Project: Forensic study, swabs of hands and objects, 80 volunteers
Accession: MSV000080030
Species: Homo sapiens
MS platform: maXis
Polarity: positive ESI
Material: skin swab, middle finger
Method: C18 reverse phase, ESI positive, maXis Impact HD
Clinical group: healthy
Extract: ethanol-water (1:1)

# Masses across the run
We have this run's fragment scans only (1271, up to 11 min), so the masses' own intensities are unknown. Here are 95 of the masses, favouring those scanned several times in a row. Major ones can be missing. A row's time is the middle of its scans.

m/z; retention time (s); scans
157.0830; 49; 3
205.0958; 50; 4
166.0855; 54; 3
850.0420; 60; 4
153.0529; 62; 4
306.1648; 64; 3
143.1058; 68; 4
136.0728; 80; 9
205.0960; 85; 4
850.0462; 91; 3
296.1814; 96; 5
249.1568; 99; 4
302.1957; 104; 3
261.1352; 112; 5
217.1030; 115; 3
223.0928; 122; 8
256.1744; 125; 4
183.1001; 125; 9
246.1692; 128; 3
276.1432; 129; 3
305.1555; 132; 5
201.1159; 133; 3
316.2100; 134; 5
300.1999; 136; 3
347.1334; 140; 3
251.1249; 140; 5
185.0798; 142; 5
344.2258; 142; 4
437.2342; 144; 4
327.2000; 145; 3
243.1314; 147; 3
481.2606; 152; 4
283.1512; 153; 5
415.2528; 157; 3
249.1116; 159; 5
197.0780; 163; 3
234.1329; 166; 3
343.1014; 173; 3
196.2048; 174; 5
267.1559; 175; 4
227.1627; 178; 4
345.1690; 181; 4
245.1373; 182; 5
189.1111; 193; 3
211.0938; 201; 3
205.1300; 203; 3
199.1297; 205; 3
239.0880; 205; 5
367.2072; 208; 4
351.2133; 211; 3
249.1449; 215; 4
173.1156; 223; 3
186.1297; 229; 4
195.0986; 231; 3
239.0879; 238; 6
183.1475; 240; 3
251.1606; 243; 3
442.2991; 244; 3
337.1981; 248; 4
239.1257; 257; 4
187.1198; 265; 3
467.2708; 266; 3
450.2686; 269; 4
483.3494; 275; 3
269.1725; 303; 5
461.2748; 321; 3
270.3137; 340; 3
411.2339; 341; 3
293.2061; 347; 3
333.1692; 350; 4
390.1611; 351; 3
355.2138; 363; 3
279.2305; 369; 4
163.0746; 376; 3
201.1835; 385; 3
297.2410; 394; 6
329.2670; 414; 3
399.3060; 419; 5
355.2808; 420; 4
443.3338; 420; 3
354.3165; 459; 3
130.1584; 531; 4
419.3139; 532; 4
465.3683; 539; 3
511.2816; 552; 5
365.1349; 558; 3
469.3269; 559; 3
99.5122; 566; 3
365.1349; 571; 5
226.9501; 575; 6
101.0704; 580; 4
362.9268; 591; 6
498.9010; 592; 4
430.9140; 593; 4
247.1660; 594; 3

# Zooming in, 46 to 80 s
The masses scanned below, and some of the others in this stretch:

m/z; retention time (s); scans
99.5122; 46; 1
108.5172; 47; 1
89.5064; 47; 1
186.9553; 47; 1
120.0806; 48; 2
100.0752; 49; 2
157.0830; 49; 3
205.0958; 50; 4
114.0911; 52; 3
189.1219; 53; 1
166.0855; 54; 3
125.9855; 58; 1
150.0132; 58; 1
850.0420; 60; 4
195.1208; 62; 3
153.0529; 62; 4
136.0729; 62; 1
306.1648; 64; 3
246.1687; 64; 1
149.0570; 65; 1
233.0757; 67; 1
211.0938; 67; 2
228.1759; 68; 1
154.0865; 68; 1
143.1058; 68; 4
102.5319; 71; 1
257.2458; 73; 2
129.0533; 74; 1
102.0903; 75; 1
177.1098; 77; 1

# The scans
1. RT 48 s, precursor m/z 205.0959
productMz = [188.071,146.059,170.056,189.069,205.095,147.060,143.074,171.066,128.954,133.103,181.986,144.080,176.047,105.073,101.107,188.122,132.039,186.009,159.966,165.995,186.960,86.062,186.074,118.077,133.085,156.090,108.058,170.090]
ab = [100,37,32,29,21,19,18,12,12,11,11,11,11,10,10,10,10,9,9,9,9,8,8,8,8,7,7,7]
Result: Ion C11H13N2O2+, likely [M+H]+ of C11H12N2O2; structure open.

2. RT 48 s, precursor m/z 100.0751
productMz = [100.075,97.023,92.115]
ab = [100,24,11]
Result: Best ion formula, uncertain: C5H10NO+. This ion alone may not settle the call.

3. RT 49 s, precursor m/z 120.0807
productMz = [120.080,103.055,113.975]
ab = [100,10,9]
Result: Losses from the precursor: NH3 to 103.055. Ion formula C8H10N+; adduct and structure open. This scan alone may not settle the call.

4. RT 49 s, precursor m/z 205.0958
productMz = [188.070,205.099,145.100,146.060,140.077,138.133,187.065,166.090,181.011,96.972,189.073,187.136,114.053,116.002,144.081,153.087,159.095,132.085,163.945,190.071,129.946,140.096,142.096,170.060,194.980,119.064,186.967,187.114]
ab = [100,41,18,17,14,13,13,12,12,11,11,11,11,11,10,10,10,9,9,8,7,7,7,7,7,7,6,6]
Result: Losses from the precursor: NH3 to 188.070. Ion C11H13N2O2+, likely [M+H]+ of C11H12N2O2; structure open.

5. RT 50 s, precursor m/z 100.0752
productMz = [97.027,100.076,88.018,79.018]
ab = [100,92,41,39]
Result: Best ion formula, uncertain: C5H10NO+. This ion alone may not settle the call. Some main peaks are unassigned, so the spectrum may be mixed.

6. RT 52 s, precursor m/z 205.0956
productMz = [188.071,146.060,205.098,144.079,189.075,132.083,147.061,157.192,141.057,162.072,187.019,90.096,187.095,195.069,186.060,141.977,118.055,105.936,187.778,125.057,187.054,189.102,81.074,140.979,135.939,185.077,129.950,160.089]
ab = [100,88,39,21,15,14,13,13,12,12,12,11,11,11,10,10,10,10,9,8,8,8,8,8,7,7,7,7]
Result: Ion C11H13N2O2+, likely [M+H]+ of C11H12N2O2; structure open.
Chance of each structure for C11H12N2O2 [M+H]+: Tryptophan, NC(Cc1c[nH]c2ccccc12)C(=O)O (9%) | 2-(1H-indol-3-ylmethylamino)acetic acid, O=C(O)CNCc1c[nH]c2ccccc12 (5%) | something else (86%)

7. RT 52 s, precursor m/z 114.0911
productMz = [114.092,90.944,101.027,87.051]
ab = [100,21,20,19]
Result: Ion formula C6H12NO+; adduct and structure open.

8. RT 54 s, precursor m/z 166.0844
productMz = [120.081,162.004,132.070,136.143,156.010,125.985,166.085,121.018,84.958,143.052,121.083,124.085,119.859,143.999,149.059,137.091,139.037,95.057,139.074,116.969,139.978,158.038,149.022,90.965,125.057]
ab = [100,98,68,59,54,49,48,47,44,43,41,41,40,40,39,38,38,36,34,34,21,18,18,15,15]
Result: Losses from the precursor: HCN to 139.074. Best ion formula, uncertain: C9H12NO2+. This scan alone may not settle the call. Some main peaks are unassigned, so the spectrum may be mixed.

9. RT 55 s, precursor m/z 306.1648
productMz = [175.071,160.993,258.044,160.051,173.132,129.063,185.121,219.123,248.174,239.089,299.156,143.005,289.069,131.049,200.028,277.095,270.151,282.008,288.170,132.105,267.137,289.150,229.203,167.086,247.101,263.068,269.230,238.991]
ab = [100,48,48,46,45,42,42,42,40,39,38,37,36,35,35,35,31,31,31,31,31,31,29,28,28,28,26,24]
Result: By mass alone: 173.132 C13H17+. Formula: undetermined. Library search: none.

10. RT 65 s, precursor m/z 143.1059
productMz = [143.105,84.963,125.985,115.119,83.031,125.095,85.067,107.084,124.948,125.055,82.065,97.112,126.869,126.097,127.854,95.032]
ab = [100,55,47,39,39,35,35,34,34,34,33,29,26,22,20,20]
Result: Losses from the precursor: H2O to 125.095. Best ion formula, uncertain: C8H15O2+. Some main peaks are unassigned, so the spectrum may be mixed.

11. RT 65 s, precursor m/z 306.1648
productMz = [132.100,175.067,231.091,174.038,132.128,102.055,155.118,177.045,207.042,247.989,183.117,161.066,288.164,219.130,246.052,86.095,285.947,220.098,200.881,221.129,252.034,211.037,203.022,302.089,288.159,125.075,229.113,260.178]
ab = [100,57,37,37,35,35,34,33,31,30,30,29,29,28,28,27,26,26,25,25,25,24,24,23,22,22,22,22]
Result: By mass alone: 155.118 C8H15N2O+, 102.055 C4H8NO2+, 86.095 C5H12N+. Formula: undetermined. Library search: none.

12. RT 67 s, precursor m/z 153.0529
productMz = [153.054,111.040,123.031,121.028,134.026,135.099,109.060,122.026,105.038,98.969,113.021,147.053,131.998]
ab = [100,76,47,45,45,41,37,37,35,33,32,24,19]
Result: Best ion formula, uncertain: C8H9O3+. This scan alone may not settle the call. Some main peaks are unassigned, so the spectrum may be mixed.

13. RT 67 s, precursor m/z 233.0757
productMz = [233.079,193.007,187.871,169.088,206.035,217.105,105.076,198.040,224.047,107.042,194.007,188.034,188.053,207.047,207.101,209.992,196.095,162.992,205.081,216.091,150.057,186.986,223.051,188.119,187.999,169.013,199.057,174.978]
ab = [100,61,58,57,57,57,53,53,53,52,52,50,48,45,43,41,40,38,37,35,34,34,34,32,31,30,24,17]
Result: Losses from the precursor: CO to 205.081, H2O + NH3 to 198.040, CH3NO to 188.053. Formula: undetermined. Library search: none.

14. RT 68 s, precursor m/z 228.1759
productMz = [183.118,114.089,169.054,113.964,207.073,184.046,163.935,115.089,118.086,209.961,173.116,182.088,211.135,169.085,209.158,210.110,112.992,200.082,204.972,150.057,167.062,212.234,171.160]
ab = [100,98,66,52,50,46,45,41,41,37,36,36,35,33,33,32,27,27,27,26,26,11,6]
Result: Losses from the precursor: C2H7N to 183.118. Formula: undetermined. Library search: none.

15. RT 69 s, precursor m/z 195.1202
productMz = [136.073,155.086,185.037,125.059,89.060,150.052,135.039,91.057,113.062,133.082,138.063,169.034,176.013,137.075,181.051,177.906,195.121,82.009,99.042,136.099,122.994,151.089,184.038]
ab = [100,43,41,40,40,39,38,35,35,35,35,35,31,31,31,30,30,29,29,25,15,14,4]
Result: Formula: undetermined. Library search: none.

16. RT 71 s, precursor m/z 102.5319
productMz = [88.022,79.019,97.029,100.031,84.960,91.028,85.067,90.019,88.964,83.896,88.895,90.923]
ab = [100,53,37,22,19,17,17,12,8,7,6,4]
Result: Formula: undetermined. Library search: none.

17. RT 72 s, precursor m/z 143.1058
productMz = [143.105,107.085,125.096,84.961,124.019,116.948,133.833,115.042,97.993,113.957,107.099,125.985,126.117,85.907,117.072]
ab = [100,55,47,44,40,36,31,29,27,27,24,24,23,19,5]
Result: Losses from the precursor: H2O to 125.096, 2 H2O to 107.085. Ion C8H15O2+, likely [M+H]+ of C8H14O2; structure open. Some main peaks are unassigned, so the spectrum may be mixed.

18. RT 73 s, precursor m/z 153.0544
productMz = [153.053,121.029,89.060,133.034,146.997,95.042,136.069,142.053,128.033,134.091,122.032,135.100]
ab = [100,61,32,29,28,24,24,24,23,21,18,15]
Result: Losses from the precursor: CH4O to 121.029. By mass alone: 89.060 C4H9O2+. Formula: undetermined. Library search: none.

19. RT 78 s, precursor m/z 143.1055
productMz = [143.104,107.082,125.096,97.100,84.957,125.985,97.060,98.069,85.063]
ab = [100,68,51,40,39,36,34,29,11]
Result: Losses from the precursor: H2O to 125.096, CH2O2 to 97.100. By mass alone: 97.100 C7H13+. Formula: undetermined. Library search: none.

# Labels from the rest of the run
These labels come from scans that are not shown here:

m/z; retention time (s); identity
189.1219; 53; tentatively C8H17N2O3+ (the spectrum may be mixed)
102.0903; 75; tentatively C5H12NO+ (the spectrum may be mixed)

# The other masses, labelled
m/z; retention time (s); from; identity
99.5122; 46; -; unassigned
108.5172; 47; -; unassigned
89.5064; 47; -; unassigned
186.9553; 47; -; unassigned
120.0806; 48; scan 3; probably C8H10N+
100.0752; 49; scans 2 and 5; tentatively C5H10NO+
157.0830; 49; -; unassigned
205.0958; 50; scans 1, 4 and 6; probably C11H12N2O2 [M+H]+
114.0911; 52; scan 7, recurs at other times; probably C6H12NO+ (perhaps background, or a peak's tail)
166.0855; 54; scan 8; tentatively C9H12NO2+ (the spectrum may be mixed)
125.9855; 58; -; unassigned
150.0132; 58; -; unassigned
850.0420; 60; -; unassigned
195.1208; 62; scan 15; unassigned
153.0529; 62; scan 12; tentatively C8H9O3+ (the spectrum may be mixed)
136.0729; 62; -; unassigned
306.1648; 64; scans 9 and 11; unassigned
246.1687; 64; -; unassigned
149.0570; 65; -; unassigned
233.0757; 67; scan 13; unassigned
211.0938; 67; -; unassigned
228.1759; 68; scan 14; unassigned
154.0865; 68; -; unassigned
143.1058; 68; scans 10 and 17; probably C8H14O2 [M+H]+ (the spectrum may be mixed)
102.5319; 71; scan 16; unassigned
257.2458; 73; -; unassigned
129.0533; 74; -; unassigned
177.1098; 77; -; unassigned